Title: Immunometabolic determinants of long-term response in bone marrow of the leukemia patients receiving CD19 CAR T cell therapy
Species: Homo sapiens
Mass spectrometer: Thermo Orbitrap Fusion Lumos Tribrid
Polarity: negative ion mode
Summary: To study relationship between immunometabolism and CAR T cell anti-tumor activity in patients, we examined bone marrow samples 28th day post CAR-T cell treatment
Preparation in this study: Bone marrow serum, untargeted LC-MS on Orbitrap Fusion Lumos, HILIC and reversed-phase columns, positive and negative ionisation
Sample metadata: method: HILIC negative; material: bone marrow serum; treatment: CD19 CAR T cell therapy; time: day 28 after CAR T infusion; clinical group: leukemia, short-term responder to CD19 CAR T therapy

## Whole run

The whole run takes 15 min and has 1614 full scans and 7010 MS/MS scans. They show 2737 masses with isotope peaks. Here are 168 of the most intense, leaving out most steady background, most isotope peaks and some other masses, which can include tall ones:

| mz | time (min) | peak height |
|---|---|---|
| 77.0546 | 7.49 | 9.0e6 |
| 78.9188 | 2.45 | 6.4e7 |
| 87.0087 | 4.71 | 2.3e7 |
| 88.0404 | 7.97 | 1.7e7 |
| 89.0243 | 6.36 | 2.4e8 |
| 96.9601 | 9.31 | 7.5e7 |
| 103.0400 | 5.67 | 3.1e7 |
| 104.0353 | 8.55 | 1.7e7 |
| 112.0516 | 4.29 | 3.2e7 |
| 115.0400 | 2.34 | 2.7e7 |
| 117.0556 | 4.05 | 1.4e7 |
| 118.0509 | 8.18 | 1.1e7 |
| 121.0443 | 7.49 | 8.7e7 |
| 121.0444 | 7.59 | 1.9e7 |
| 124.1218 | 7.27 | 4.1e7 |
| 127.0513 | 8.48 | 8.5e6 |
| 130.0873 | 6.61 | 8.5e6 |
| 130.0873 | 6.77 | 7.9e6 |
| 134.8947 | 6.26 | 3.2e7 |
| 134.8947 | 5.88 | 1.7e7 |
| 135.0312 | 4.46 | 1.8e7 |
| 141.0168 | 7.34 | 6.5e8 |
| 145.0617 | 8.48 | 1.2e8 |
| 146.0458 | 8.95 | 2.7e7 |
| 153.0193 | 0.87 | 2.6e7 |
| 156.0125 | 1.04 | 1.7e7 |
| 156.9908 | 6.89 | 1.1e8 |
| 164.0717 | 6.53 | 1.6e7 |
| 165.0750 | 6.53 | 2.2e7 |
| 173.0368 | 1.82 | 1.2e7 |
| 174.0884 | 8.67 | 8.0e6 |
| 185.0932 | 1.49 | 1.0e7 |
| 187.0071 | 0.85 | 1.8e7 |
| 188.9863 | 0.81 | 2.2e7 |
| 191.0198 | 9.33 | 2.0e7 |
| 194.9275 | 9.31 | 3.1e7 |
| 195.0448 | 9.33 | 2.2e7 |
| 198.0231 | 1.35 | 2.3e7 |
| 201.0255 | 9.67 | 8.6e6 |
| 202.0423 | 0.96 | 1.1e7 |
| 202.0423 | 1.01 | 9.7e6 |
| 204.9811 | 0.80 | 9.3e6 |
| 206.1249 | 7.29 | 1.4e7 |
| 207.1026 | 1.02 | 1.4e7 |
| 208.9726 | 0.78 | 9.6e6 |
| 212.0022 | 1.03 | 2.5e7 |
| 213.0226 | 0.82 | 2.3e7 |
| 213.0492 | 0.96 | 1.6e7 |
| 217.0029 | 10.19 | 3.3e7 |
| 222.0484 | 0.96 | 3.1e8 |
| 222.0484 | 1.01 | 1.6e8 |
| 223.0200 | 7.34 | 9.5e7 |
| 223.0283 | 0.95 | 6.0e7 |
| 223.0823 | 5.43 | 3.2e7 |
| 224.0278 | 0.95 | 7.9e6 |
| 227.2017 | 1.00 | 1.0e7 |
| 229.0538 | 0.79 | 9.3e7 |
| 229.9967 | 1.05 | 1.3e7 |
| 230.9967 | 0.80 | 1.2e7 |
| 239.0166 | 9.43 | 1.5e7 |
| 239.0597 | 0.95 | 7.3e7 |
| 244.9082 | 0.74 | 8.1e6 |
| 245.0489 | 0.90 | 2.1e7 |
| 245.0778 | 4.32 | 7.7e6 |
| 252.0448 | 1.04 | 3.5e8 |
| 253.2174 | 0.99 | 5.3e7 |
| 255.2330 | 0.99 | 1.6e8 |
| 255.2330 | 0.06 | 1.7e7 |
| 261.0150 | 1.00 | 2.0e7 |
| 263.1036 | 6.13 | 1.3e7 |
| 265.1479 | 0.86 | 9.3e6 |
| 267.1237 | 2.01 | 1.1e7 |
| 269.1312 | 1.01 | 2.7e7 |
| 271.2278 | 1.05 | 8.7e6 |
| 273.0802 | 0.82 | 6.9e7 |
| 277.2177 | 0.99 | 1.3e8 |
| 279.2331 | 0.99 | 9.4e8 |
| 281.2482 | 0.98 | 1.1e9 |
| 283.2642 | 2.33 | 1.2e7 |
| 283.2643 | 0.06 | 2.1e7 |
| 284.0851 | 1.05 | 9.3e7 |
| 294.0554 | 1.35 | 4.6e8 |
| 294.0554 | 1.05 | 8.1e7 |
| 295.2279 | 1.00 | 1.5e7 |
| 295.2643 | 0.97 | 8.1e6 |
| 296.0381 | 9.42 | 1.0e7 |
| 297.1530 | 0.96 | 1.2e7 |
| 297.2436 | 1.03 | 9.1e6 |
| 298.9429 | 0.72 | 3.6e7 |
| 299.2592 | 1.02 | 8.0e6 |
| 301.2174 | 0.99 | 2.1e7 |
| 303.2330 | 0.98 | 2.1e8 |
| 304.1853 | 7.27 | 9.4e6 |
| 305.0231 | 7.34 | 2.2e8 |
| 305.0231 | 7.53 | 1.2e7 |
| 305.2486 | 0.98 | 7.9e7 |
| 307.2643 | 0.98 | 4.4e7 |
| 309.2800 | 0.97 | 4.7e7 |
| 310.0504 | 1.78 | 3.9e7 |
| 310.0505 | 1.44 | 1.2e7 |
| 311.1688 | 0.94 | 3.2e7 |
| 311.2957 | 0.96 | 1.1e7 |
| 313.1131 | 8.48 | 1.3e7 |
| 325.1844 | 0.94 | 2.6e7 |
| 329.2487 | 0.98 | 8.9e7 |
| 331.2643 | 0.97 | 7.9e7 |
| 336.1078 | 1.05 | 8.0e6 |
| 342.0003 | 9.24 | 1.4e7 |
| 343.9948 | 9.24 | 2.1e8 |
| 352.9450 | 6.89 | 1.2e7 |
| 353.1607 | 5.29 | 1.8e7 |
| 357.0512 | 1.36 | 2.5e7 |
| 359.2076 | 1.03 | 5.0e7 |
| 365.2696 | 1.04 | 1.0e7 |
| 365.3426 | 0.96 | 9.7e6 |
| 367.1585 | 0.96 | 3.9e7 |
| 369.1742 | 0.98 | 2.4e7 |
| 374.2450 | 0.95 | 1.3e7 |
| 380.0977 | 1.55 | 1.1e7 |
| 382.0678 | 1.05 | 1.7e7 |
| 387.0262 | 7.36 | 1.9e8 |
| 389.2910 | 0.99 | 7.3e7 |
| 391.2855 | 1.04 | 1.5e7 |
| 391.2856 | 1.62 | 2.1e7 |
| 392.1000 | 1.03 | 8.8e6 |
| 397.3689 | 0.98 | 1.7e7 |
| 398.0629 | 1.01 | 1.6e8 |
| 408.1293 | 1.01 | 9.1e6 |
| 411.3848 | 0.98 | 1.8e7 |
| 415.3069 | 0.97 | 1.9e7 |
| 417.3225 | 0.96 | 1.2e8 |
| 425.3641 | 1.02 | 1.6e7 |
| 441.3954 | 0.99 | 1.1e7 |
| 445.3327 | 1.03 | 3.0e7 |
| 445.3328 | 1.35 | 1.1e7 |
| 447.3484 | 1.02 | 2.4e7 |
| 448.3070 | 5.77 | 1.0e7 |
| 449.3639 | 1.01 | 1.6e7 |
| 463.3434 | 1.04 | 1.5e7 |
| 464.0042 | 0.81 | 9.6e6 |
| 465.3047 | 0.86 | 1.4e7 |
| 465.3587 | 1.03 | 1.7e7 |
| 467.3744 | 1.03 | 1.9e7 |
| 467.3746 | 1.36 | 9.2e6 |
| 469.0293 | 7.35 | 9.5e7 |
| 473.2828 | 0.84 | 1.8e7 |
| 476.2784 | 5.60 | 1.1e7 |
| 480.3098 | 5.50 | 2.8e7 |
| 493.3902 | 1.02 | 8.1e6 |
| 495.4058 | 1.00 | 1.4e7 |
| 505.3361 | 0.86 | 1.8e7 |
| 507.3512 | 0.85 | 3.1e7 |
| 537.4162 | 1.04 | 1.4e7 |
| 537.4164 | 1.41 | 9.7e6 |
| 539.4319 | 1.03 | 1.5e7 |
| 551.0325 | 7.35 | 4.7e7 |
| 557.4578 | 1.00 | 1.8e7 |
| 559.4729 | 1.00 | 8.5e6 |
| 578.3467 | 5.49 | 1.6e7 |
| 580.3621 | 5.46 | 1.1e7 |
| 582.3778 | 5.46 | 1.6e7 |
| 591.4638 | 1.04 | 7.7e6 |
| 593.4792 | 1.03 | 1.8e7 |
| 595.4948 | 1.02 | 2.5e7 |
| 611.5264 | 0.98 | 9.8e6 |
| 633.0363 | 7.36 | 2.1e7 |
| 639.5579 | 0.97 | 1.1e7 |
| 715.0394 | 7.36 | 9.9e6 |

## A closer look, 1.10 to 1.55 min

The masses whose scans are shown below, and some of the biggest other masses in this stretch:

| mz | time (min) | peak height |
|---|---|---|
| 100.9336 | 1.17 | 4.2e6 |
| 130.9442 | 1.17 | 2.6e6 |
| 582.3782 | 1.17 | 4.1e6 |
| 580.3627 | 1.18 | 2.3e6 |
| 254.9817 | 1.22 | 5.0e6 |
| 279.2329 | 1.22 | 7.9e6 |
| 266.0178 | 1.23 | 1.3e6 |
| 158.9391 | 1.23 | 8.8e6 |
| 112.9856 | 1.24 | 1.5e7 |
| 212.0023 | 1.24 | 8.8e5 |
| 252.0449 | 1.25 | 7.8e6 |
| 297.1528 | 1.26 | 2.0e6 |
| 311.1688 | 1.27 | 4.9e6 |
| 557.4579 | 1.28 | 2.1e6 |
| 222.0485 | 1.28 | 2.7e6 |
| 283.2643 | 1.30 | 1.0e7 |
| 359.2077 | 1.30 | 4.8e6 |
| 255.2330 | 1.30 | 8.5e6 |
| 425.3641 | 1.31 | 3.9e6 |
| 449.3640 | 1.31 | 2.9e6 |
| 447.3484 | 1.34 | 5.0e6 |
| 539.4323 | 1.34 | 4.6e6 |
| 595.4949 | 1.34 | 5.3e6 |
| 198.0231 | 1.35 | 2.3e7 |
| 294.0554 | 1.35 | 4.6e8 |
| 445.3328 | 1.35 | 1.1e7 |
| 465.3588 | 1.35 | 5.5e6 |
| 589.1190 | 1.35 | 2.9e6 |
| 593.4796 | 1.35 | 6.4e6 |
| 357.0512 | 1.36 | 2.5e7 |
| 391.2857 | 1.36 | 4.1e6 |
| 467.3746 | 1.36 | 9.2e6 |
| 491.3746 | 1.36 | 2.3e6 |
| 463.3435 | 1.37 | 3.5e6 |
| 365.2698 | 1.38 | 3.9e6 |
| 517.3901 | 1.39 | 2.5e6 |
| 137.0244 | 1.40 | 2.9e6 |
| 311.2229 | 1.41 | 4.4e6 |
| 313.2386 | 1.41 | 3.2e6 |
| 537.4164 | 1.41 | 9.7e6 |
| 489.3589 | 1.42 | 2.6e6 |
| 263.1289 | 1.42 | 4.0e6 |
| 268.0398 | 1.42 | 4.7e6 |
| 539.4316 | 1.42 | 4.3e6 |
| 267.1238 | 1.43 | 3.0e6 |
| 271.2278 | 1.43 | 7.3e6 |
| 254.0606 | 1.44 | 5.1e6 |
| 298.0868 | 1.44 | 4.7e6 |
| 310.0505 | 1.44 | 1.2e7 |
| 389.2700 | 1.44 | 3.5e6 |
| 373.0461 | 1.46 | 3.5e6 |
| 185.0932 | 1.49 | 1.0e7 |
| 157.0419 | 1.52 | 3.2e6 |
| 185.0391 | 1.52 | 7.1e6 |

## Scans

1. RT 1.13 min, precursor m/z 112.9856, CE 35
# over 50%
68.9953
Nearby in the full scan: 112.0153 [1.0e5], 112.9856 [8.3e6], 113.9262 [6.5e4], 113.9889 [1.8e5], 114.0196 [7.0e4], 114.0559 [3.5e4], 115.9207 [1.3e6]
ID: [M-H]- of C2HF3O2; a weak lead is Trifluoroacetic acid, O=C(O)C(F)(F)F or something close to it. (p = 0.52). Likely class: Carboxylic acids and derivatives.
Annotated peaks: 68.9953 = CF3- loss of CO2
Structure candidates for C2HF3O2 [M-H]-, most likely first: Trifluoroacetic acid, O=C(O)C(F)(F)F: 49%; not listed: 51%

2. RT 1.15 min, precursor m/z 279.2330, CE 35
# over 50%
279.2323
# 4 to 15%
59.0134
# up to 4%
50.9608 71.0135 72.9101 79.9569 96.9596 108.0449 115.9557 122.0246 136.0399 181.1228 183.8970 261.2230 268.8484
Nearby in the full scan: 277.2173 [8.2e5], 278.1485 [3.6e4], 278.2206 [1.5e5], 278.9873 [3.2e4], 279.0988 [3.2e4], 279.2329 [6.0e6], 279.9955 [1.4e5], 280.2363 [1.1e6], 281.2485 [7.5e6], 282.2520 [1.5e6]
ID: Tentatively the lipid FA 18:2 (C18H32O2, [M-H]-).

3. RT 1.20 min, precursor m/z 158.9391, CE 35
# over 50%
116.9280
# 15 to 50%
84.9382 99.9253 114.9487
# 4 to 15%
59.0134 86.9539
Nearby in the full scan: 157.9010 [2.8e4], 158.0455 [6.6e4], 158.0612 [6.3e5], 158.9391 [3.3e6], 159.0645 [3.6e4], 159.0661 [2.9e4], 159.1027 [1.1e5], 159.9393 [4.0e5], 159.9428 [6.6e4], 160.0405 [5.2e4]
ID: Reads as inorganic or metal-containing ion. (p = 0.80)

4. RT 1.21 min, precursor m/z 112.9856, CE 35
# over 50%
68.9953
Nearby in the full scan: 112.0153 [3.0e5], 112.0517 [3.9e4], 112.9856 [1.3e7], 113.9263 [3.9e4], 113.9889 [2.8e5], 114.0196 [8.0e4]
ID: [M-H]- of C2HF3O2; a weak lead is Trifluoroacetic acid, O=C(O)C(F)(F)F or something close to it. (p = 0.52). Likely class: Carboxylic acids and derivatives.
Annotated peaks: 68.9953 = CF3- loss of CO2
Structure candidates for C2HF3O2 [M-H]-, most likely first: Trifluoroacetic acid, O=C(O)C(F)(F)F: 49%; not listed: 51%

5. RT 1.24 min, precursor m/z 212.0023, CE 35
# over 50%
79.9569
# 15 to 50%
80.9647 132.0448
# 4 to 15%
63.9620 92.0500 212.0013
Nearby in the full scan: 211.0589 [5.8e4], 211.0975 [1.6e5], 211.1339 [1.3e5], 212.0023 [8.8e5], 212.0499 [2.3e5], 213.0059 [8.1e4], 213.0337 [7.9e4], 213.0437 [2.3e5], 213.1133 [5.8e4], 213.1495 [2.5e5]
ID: Likely Indoxyl sulfate, O=S(=O)(O)Oc1c[nH]c2ccccc12 (C8H7NO4S, [M-H]-). (p = 0.73).
Annotated peaks: 212.0013 = C8H6NO4S- (precursor); 132.0448 = C8H6NO- loss of SO3; 92.0500 = C6H6N-; 80.9647 = HO3S-
Structure candidates for C8H7NO4S [M-H]-, most likely first: Indoxyl sulfate, O=S(=O)(O)Oc1c[nH]c2ccccc12: 73%; 3-hydroxyindole-1-sulfonic acid, O=S(=O)(O)n1cc(O)c2ccccc21: 3%; not listed: 24%

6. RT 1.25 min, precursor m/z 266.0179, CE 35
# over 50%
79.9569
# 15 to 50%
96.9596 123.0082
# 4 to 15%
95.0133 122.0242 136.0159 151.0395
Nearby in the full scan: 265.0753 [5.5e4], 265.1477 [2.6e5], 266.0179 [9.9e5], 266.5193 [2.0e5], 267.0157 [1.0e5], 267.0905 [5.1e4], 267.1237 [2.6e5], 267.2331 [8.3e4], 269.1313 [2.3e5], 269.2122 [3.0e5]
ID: Reads as multiply charged ion. Another ion of the same compound would help confirm this. (p = 0.90)

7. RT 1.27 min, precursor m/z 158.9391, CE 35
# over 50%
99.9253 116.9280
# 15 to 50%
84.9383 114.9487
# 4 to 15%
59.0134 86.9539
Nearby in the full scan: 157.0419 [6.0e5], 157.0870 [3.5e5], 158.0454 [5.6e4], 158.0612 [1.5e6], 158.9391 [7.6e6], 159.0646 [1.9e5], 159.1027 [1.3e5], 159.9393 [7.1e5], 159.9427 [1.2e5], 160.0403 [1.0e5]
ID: Reads as inorganic or metal-containing ion. (p = 0.80)

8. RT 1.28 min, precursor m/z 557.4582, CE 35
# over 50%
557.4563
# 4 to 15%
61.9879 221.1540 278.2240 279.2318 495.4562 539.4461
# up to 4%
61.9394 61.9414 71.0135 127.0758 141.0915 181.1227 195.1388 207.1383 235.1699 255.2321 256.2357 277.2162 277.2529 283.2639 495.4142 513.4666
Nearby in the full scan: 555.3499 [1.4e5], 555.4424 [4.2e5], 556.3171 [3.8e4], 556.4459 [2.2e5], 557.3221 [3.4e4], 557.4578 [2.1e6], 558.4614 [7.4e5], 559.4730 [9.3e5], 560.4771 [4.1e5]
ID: Tentative composition C36H61O4-.

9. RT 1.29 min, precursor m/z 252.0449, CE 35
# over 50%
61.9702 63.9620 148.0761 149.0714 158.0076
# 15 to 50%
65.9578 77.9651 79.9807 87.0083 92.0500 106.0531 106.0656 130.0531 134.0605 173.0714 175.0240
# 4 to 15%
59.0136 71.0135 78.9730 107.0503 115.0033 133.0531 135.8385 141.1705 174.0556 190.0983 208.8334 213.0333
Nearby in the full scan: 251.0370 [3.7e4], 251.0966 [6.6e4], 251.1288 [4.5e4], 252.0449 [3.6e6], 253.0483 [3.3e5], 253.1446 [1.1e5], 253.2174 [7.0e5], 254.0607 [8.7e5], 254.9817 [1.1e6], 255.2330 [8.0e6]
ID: Tentative composition C10H10N3O3S-. (p = 0.67).
Annotated peaks: 213.0333 = C8H9N2O3S- loss of C2HN; 174.0556 = C10H8NO2- loss of H2N2OS; 173.0714 = C10H9N2O- loss of HNO2S; 149.0714 = C8H9N2O-; 148.0761 = C9H10NO-; 134.0605 = C8H8NO-; 130.0531 = C8H6N2-•; 107.0503 = C7H7O-; 106.0656 = C7H8N-; 106.0531 = C6H6N2-•; 92.0500 = C6H6N-; 87.0083 = C3H3O3-; 71.0135 = C3H3O2-; 59.0136 = C2H3O2-

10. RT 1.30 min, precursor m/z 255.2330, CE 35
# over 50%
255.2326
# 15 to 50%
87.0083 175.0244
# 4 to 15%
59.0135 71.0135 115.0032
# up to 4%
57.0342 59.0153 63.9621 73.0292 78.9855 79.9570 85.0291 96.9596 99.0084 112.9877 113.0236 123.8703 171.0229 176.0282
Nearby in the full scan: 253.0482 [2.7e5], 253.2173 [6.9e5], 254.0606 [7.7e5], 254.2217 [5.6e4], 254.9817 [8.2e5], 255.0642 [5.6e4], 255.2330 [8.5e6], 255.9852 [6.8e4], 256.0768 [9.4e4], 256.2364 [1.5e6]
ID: Ion C16H31O2-, likely [M-H]- of C16H32O2; structure open.

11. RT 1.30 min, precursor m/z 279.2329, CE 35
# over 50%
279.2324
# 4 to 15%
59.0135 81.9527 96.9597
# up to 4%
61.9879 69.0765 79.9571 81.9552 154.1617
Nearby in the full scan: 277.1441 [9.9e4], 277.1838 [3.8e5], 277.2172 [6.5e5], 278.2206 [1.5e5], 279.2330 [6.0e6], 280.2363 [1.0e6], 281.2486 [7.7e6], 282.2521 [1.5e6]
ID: Ion formula C18H31O2-; adduct and structure open.

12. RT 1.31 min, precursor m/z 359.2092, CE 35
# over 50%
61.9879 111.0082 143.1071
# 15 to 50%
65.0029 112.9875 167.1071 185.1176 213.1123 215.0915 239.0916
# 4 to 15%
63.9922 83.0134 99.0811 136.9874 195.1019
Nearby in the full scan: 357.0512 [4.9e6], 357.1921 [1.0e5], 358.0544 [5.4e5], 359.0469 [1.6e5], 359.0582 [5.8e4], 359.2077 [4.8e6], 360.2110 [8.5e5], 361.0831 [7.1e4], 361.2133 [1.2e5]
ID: Ion formula C18H31O7-; adduct and structure open. (p = 1.00). Likely class: Carboxylic acids and derivatives.
Annotated peaks: 215.0915 = C10H15O5-; 213.1123 = C11H17O4-; 195.1019 = C11H15O3-; 185.1176 = C10H17O3-; 167.1071 = C10H15O2-; 143.1071 = C8H15O2-; 112.9875 = C4HO4-; 111.0082 = C5H3O3-; 99.0811 = C6H11O-; 83.0134 = C4H3O2-; 65.0029 = C4HO-

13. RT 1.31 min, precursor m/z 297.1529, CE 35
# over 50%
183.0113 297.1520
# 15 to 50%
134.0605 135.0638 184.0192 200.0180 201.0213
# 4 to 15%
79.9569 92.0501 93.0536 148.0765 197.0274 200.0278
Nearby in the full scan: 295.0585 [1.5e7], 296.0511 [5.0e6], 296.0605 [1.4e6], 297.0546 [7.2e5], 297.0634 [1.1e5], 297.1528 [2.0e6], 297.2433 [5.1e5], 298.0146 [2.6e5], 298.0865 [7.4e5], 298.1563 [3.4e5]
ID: Tentative composition C16H25O3S-.

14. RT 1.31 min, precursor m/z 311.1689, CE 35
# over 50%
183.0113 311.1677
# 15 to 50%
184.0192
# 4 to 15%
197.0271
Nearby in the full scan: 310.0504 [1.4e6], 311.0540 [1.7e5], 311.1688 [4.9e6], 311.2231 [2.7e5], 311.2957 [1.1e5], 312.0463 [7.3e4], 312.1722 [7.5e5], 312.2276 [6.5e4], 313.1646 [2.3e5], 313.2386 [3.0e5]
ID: Ion C17H27O3S-, likely [M-H]- of C17H28O3S; structure open. (p = 0.99). Likely class: Benzene and substituted derivatives.
Annotated peaks: 311.1677 = C17H27O3S- (precursor); 197.0271 = C9H9O3S-; 184.0192 = C8H8O3S-•; 183.0113 = C8H7O3S-
Structure candidates for C17H28O3S [M-H]-, most likely first: 4-undecan-3-ylbenzenesulfonic acid, CCCCCCCCC(CC)c1ccc(S(=O)(=O)O)cc1: 13%; 4-undecan-6-ylbenzenesulfonic acid, CCCCCC(CCCCC)c1ccc(S(=O)(=O)O)cc1: 11%; C11-LAS, CCCCCCC(CCCC)c1ccc(S(=O)(=O)O)cc1: 7%; 4-undecan-2-ylbenzenesulfonic acid, CCCCCCCCCC(C)c1ccc(S(=O)(=O)O)cc1: 7%; not listed: 62%

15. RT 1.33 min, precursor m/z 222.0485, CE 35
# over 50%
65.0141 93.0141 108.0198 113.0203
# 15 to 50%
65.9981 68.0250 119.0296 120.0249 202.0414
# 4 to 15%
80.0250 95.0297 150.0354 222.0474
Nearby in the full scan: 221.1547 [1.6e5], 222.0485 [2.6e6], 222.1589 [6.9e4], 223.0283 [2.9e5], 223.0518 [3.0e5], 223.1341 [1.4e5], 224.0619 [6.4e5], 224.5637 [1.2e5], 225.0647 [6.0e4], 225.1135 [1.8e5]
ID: Ion formula C10H6F2N3O-; adduct and structure open. (p = 1.00).
Annotated peaks: 222.0474 = C10H6F2N3O- (precursor); 202.0414 = C10H5FN3O- loss of HF; 150.0354 = C8H5FNO- loss of C2HFN2; 120.0249 = C7H3FN-; 119.0296 = C8H4F-; 113.0203 = C6H3F2-; 108.0198 = C4H2N3O-; 95.0297 = C6H4F-; 80.0250 = C3H2N3-; 65.9981 = C3NO-; 65.0141 = C3HN2-

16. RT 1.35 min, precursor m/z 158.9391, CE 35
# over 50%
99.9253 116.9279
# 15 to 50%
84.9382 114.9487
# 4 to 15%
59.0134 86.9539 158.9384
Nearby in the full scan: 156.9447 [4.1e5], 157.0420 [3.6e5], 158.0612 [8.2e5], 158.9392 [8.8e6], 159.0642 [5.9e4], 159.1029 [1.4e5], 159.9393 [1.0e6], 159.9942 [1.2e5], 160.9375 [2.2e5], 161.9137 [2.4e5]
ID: Reads as inorganic or metal-containing ion. (p = 0.80)

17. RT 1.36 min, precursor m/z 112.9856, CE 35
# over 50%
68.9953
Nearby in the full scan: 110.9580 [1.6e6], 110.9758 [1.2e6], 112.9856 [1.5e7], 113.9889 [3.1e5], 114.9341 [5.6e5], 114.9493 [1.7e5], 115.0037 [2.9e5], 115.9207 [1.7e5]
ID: [M-H]- of C2HF3O2; a weak lead is Trifluoroacetic acid, O=C(O)C(F)(F)F or something close to it. (p = 0.52). Likely class: Carboxylic acids and derivatives.
Annotated peaks: 68.9953 = CF3- loss of CO2
Structure candidates for C2HF3O2 [M-H]-, most likely first: Trifluoroacetic acid, O=C(O)C(F)(F)F: 49%; not listed: 51%

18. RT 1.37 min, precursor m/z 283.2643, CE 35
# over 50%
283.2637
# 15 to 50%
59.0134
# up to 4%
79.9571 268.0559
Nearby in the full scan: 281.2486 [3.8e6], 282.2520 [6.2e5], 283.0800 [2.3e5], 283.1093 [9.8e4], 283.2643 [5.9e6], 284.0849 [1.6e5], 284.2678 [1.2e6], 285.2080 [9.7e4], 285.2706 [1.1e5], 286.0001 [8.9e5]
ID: Ion C18H35O2-, likely [M-H]- of C18H36O2; structure open. (p = 0.97).
Annotated peaks: 283.2637 = C18H35O2- (precursor); 59.0134 = C2H3O2-

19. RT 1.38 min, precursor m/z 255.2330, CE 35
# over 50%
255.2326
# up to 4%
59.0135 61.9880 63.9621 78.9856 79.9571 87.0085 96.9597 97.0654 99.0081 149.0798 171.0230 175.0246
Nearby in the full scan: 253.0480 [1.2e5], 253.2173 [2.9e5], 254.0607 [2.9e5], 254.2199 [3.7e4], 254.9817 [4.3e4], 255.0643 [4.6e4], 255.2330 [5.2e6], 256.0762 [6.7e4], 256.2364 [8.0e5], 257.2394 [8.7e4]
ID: Tentative composition C16H31O2-.

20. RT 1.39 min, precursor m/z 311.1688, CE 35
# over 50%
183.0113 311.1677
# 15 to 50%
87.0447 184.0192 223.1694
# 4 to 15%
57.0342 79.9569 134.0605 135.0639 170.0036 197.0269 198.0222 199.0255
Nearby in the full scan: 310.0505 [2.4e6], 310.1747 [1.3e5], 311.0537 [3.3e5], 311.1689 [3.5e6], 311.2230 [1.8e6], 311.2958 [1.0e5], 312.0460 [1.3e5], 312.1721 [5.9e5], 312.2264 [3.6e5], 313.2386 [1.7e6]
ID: Ion C17H27O3S-, likely [M-H]- of C17H28O3S; structure open. (p = 0.94). Likely class: Benzene and substituted derivatives.
Annotated peaks: 311.1677 = C17H27O3S- (precursor); 223.1694 = C14H23O2- loss of C3H4OS; 197.0269 = C9H9O3S-; 184.0192 = C8H8O3S-•; 183.0113 = C8H7O3S-; 87.0447 = C4H7O2-; 57.0342 = C3H5O-
Structure candidates for C17H28O3S [M-H]-, most likely first: 4-undecan-3-ylbenzenesulfonic acid, CCCCCCCCC(CC)c1ccc(S(=O)(=O)O)cc1: 13%; 4-undecan-6-ylbenzenesulfonic acid, CCCCCC(CCCCC)c1ccc(S(=O)(=O)O)cc1: 11%; C11-LAS, CCCCCCC(CCCC)c1ccc(S(=O)(=O)O)cc1: 7%; 4-undecan-2-ylbenzenesulfonic acid, CCCCCCCCCC(C)c1ccc(S(=O)(=O)O)cc1: 7%; not listed: 62%

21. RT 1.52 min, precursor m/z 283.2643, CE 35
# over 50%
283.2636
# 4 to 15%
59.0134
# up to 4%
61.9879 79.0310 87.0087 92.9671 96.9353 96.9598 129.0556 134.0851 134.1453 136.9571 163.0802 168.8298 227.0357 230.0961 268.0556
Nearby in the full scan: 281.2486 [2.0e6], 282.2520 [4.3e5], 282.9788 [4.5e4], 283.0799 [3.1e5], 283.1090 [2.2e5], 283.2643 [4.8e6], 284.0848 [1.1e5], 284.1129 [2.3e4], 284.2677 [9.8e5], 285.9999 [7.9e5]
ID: Ion formula C18H35O2-; adduct and structure open. (p = 0.98).
Annotated peaks: 283.2636 = C18H35O2- (precursor); 59.0134 = C2H3O2-

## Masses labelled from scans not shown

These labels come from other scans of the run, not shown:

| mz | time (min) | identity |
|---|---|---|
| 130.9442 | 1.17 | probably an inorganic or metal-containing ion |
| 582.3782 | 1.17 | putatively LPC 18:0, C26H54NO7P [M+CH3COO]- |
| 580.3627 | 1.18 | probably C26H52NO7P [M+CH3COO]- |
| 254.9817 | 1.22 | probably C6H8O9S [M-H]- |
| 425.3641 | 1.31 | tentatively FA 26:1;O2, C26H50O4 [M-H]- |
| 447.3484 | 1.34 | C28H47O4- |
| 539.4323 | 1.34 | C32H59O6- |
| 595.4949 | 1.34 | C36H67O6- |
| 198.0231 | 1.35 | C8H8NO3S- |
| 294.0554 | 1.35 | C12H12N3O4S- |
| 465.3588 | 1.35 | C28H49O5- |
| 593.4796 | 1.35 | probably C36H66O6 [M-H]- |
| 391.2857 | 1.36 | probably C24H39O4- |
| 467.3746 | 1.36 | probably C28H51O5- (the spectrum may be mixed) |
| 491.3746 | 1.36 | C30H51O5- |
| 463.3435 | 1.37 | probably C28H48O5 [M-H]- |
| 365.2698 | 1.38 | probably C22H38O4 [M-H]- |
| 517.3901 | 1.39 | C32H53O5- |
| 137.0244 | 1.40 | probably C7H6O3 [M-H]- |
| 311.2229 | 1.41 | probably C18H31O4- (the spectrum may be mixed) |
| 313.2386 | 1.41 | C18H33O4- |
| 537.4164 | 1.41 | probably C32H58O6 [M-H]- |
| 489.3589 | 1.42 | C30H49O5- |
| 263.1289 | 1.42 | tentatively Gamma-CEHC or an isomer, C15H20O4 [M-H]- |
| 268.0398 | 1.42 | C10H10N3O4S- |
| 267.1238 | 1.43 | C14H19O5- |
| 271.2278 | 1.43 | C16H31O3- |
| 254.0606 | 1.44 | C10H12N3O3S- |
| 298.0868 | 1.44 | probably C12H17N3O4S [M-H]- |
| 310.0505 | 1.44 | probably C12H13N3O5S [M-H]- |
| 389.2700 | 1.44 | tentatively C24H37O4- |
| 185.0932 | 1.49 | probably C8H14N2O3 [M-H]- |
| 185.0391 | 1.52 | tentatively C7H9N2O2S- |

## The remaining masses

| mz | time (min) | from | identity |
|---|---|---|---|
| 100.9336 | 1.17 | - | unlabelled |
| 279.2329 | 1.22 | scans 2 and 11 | tentatively FA 18:2, C18H32O2 [M-H]- |
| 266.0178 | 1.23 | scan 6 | probably a multiply charged ion |
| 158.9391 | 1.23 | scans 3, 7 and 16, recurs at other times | probably an inorganic or metal-containing ion (perhaps background, or a peak's tail) |
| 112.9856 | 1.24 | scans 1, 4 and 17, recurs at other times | tentatively Trifluoroacetic acid or an isomer, C2HF3O2 [M-H]-, usually a lab contaminant (perhaps background, or a peak's tail) |
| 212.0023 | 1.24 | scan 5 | likely Indoxyl sulfate, C8H7NO4S [M-H]- |
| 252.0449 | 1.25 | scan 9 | tentatively C10H10N3O3S- |
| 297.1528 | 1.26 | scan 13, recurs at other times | tentatively C16H25O3S- (perhaps background, or a peak's tail) |
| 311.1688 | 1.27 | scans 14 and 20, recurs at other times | probably C17H28O3S [M-H]- (perhaps background, or a peak's tail) |
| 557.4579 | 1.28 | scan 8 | tentatively C36H61O4- |
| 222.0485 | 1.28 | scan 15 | C10H6F2N3O- |
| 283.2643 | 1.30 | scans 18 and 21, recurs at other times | probably C18H36O2 [M-H]- (perhaps background, or a peak's tail) |
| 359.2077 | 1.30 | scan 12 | C18H31O7- |
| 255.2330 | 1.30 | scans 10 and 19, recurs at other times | probably C16H32O2 [M-H]- (perhaps background, or a peak's tail) |
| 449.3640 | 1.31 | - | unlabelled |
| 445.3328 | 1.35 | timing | probably [M-H-H2O]- of the molecule that gives 463.3435 (C28H48O5) |
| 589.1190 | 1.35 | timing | probably [2M-H]- of the molecule that gives 294.0554 (C12H13N3O4S) |
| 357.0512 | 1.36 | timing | probably [M+NO3]- of the molecule that gives 294.0554 (C12H13N3O4S) |
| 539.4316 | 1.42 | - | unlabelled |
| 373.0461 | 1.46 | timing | probably [M+NO3]- of the molecule that gives 310.0505 (C12H13N3O5S) |
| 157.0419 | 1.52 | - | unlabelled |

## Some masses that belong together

- At 1.35 min, 3 masses probably come from one molecule, C12H13N3O4S: 294.0554 [M-H]-, 357.0512 [M+NO3]- and 589.1190 [2M-H]-.
- At 1.37 min, 2 masses probably come from one molecule, C28H48O5: 463.3435 [M-H]- and 445.3328 [M-H-H2O]-.
- At 1.44 min, 2 masses probably come from one molecule, C12H13N3O5S: 310.0505 [M-H]- and 373.0461 [M+NO3]-.